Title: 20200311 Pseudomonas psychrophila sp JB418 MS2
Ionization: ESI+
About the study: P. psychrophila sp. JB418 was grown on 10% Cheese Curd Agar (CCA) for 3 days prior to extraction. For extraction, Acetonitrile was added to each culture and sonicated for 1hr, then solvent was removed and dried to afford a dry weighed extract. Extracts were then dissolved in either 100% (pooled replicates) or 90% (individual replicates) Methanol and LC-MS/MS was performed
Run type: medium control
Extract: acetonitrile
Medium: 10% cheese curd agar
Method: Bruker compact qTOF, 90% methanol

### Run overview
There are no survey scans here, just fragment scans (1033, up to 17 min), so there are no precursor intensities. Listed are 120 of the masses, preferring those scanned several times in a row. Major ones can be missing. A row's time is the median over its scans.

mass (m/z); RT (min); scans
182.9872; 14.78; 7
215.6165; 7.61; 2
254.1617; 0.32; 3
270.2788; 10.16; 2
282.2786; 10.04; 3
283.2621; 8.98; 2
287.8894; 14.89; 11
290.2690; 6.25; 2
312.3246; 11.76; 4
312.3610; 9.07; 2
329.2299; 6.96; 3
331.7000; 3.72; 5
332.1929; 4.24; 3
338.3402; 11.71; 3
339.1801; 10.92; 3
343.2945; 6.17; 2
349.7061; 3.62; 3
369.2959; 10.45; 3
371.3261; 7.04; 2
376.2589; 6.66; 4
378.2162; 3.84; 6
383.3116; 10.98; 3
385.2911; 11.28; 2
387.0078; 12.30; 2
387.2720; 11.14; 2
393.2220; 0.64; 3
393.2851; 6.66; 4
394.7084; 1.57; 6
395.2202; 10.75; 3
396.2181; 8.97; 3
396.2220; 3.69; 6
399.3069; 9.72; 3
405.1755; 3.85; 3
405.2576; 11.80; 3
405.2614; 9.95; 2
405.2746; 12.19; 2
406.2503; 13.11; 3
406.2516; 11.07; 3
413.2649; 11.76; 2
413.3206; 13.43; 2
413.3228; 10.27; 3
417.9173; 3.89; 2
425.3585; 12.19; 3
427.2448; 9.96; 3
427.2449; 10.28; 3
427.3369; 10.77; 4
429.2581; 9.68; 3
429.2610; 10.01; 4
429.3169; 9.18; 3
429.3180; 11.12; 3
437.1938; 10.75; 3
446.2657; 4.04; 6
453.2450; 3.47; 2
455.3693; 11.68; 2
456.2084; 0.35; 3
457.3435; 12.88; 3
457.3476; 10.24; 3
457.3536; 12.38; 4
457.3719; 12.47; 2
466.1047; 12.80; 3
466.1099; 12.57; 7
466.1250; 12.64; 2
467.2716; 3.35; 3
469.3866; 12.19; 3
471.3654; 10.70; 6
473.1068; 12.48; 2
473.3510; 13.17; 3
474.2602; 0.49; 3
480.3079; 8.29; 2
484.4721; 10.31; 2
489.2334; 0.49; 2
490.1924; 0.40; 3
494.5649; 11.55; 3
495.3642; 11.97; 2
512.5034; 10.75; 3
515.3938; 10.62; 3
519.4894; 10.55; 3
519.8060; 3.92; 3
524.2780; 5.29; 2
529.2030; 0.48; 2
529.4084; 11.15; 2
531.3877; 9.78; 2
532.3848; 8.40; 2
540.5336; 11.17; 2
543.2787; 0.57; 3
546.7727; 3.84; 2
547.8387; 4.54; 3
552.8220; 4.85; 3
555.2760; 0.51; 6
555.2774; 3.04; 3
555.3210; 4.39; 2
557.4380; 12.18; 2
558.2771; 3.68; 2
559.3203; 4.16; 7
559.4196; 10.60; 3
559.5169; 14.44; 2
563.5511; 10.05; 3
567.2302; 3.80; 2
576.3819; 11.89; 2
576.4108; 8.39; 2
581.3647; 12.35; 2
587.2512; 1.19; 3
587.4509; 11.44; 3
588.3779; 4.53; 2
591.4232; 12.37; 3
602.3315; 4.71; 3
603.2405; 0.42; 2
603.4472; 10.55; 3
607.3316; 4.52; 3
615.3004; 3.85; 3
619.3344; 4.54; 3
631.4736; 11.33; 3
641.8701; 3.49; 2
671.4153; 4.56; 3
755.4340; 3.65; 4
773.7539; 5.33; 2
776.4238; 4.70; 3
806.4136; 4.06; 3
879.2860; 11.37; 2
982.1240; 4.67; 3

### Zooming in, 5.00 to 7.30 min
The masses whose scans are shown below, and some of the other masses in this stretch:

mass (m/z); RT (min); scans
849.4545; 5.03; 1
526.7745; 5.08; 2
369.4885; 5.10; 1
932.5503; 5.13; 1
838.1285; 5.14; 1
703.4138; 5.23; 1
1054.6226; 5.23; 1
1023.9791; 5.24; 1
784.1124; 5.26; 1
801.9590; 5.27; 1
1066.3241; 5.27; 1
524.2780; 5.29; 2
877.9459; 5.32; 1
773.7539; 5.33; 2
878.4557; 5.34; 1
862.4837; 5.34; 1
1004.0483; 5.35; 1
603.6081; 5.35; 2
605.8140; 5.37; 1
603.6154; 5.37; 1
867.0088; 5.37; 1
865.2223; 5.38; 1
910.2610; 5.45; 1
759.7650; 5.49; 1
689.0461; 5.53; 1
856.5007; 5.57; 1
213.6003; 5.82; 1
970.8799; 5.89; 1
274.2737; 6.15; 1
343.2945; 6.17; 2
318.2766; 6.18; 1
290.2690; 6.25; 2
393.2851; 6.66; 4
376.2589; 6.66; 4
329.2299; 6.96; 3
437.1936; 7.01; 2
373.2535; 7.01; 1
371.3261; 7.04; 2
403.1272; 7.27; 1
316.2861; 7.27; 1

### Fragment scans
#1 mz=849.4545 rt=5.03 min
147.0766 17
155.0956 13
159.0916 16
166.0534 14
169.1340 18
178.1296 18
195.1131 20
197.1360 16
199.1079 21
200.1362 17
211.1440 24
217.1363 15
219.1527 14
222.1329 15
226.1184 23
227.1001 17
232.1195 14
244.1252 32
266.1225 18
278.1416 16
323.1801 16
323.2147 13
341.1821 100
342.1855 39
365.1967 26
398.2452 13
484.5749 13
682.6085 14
Low-mass fragments fit 169.1340 C9H17N2O+, 159.0916 C10H11N2+. Often a marker: 159.0916 (tryptophan immonium); isomers are possible.

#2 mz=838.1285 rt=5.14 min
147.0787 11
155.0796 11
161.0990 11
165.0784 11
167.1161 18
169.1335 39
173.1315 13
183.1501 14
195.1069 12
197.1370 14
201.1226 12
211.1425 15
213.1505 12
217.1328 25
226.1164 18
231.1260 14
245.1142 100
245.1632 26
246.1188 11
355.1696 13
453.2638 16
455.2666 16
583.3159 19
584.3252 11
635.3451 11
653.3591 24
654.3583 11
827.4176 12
Ion formula probably C24H39N7O18P3S+. Confidence 0.54.
Possible structures for C24H38N7O18P3S [M+H]+ (probability):
  Malonyl-CoA semialdehyde, CC(C)(COP(=O)(O)OP(=O)(O)OCC1OC(n2cnc3c(N)ncnc32)C(O)C1OP(=O)(O)O)C(O)C(=O)NCCC(=O)NCCSC(=O)CC=O (0.13)
  not listed (0.87)

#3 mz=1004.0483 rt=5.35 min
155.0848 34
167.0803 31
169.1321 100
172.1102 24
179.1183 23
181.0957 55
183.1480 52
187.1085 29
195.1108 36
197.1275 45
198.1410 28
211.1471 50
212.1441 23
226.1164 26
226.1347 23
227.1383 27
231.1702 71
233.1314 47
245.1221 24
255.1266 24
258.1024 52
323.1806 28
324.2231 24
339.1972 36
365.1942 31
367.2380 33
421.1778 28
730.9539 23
Low-mass fragments fit 155.0848 C12H11+.

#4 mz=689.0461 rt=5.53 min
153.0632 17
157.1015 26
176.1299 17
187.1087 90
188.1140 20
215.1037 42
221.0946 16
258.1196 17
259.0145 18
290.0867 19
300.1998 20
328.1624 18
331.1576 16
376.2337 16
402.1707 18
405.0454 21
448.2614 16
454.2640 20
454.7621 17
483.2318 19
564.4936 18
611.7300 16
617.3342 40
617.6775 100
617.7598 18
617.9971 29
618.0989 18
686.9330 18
Low-mass fragments fit 157.1015 C12H13+.

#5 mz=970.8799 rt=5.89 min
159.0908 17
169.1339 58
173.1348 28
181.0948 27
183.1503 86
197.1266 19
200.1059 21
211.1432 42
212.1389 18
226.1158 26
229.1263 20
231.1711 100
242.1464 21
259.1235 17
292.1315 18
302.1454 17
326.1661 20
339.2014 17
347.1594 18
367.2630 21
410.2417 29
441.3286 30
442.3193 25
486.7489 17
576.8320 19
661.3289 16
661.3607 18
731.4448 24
Assigned ions: 367.2630 C25H35O2+, 200.1059 C13H14NO+. Ion formula probably C62H116NO6+. Some main peaks are unassigned, so the spectrum may be mixed.

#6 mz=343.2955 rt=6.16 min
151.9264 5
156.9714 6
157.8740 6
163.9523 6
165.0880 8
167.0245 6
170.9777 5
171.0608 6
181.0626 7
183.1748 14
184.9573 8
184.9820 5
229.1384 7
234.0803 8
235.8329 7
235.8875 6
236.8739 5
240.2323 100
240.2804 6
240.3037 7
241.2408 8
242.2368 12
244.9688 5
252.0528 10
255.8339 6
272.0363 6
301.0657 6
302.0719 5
The ion is C19H39N2O3+. Confidence 0.93. Likely class: Carboxylic acids and derivatives.

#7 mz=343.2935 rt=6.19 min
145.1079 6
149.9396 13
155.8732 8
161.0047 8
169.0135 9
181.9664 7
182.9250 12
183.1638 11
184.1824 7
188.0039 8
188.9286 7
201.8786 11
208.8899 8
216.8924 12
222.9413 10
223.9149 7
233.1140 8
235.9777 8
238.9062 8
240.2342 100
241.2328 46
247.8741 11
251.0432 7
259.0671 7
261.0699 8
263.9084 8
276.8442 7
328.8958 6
Ion formula probably C19H39N2O3+. This scan alone may not settle the call. Some main peaks are unassigned, so the spectrum may be mixed.

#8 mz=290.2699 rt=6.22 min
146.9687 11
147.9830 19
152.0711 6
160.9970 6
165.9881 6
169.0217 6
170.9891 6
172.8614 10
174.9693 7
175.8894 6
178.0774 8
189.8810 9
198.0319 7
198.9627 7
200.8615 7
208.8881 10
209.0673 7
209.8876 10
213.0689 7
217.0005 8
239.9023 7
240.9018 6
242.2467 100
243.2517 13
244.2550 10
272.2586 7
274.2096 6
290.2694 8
Ion formula probably C16H36NO3+. Confidence 0.57.

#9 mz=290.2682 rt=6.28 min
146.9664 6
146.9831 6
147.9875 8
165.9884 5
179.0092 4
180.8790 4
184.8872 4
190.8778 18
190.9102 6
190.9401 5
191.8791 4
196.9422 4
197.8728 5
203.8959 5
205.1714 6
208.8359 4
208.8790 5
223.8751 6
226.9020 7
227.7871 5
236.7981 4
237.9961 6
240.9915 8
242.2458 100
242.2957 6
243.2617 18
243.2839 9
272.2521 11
Ion formula probably C16H36NO3+.

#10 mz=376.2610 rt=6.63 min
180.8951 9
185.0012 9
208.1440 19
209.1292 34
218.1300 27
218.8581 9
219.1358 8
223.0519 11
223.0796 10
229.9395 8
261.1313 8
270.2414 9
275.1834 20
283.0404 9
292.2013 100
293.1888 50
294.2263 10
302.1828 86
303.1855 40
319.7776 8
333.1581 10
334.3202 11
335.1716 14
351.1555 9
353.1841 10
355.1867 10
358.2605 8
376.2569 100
Assigned product ions: 292.2013 C16H26N3O2+, 209.1292 C11H17N2O2+, 208.1440 C11H18N3O+. Ion formula probably C21H34N3O3+.

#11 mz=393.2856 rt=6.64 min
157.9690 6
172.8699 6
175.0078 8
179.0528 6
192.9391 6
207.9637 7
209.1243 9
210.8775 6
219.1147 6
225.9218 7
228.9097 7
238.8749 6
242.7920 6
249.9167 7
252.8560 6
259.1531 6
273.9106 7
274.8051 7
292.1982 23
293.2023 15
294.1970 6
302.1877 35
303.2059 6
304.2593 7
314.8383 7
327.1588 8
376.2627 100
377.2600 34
The ion is C21H37N4O3+. This scan alone may not settle the call.

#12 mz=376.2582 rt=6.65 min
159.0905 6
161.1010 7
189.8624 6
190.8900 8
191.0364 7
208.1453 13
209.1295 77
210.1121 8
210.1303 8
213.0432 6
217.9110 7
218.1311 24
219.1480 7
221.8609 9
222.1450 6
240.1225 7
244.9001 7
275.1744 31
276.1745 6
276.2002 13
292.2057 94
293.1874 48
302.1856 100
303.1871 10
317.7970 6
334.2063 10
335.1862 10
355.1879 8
Formula candidates: C21H34N3O3+, score 0.08.

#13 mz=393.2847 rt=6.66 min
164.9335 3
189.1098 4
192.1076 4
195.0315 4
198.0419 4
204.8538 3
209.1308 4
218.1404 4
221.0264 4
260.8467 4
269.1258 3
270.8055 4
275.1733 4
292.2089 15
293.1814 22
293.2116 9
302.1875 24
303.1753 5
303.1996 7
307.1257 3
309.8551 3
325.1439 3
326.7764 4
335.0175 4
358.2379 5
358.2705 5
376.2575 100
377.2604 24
Tentatively CC(C)(C)C(=O)Nc1cc(NC(=O)C(C)(C)C)cc(NC(=O)C(C)(C)C)c1 (C21H33N3O3, [M+NH4]+). Confidence 0.57. Likely class: Benzene and substituted derivatives. This scan alone may not settle the call.
Possible structures for C21H33N3O3 [M+NH4]+ (probability):
  CC(C)(C)C(=O)Nc1cc(NC(=O)C(C)(C)C)cc(NC(=O)C(C)(C)C)c1 (0.57)
  N-[3,5-bis(2-methylbutanoylamino)phenyl]-2-methylbutanamide, CCC(C)C(=O)Nc1cc(NC(=O)C(C)CC)cc(NC(=O)C(C)CC)c1 (0.04)
  not listed (0.39)

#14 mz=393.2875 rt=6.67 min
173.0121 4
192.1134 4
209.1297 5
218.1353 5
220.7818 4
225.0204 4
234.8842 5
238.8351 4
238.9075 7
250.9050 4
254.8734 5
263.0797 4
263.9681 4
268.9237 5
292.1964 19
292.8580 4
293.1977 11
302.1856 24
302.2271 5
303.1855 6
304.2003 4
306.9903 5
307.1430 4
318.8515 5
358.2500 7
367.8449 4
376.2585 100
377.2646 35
Tentatively CC(C)(C)C(=O)Nc1cc(NC(=O)C(C)(C)C)cc(NC(=O)C(C)(C)C)c1 (C21H33N3O3, [M+NH4]+). This scan alone may not settle the call. Confidence 0.56.
Possible structures for C21H33N3O3 [M+NH4]+ (probability):
  CC(C)(C)C(=O)Nc1cc(NC(=O)C(C)(C)C)cc(NC(=O)C(C)(C)C)c1 (0.56)
  N-[3,5-bis(2-methylbutanoylamino)phenyl]-2-methylbutanamide, CCC(C)C(=O)Nc1cc(NC(=O)C(C)CC)cc(NC(=O)C(C)CC)c1 (0.04)
  not listed (0.40)

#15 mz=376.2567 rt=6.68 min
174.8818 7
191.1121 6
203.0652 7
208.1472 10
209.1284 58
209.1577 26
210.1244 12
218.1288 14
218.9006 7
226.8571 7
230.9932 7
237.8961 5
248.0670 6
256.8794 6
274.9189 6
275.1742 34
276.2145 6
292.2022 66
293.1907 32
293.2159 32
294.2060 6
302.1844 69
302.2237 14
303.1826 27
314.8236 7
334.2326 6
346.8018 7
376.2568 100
Appears at about the same time as scan 13, and together they fit one molecule, C21H33N3O3, as [M+NH4]+ there and [M+H]+ here. So this ion is probably C21H34N3O3+.
Possible structures for C21H33N3O3 [M+H]+ (probability):
  CC(C)(C)C(=O)Nc1cc(NC(=O)C(C)(C)C)cc(NC(=O)C(C)(C)C)c1 (0.28)
  not listed (0.72)

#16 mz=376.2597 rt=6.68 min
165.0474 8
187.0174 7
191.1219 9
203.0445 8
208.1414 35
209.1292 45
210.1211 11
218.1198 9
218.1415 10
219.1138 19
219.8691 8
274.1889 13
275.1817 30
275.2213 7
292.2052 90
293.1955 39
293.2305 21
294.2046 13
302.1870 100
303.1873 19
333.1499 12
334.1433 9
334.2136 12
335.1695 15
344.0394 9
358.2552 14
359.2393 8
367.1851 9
Elutes with scan 13, and the two masses fit one molecule, C21H33N3O3, as [M+NH4]+ there and [M+H]+ here. Without that clue: Formula candidates: C21H34N3O3+, score 0.09. Losses from the precursor: C3H6 to 334.2136.

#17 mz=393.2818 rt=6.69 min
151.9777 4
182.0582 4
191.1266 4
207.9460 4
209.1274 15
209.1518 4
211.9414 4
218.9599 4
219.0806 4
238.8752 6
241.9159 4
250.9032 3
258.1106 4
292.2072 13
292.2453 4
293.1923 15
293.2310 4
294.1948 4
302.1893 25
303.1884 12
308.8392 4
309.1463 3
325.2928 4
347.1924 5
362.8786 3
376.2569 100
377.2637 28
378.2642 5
Not annotated.

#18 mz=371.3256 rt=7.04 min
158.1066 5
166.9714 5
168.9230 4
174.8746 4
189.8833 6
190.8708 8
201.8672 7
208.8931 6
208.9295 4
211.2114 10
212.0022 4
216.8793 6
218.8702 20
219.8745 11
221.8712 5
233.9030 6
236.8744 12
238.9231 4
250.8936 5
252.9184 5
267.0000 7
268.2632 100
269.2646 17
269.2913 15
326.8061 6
Ion formula probably C21H43N2O3+. This scan alone may not settle the call. Confidence 0.77.

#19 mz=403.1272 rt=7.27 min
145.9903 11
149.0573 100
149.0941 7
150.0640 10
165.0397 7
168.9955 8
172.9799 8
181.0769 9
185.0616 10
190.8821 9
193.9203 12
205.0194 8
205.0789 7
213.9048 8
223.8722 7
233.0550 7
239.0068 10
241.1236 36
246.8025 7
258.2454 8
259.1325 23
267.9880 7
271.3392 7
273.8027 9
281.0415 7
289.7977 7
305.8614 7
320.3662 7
Assigned ions: 281.0415 C14H10NaO5+, 241.1236 C16H17O2+, 233.0550 C11H9N2O4+, 181.0769 C12H9N2+, 149.0573 C7H10NaO2+. Ion formula probably C21H20N2NaO5+. Confidence 0.54.

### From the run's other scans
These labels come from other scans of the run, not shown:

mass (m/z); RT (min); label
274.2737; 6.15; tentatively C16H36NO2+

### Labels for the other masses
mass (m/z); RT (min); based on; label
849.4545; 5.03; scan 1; not assigned
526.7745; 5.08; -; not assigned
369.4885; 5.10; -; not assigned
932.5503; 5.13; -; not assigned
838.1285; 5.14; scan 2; tentatively C24H39N7O18P3S+
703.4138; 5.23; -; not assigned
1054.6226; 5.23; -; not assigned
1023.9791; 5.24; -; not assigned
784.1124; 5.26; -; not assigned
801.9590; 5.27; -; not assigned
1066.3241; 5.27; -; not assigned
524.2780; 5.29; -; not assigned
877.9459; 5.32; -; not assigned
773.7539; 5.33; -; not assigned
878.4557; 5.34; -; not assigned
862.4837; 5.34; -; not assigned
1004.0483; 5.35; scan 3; not assigned
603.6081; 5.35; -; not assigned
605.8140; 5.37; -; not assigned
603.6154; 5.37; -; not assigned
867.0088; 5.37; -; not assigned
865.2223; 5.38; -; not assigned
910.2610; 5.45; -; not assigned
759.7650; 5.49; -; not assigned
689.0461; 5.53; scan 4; not assigned
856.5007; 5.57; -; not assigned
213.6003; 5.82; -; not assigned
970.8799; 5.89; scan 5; tentatively C62H116NO6+ (the spectrum may be mixed)
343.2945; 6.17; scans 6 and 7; C19H39N2O3+
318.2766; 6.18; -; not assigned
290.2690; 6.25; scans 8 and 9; tentatively C16H36NO3+
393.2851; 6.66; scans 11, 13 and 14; tentatively CC(C)(C)C(=O)Nc1cc(NC(=O)C(C)(C)C)cc(NC(=O)C(C)(C)C)c1, C21H33N3O3 [M+NH4]+, usually a lab contaminant
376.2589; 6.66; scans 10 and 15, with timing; probably [M+H]+ of the molecule that gives 393.2851 (C21H33N3O3), usually a lab contaminant
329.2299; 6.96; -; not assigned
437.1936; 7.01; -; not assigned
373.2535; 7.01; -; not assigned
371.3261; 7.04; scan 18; tentatively C21H43N2O3+
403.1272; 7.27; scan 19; tentatively C21H20N2NaO5+
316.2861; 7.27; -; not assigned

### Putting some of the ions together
- At 6.66 min, 2 masses probably come from one molecule, tentatively CC(C)(C)C(=O)Nc1cc(NC(=O)C(C)(C)C)cc(NC(=O)C(C)(C)C)c1 (C21H33N3O3), usually a lab contaminant: 393.2851 [M+NH4]+ and 376.2589 [M+H]+.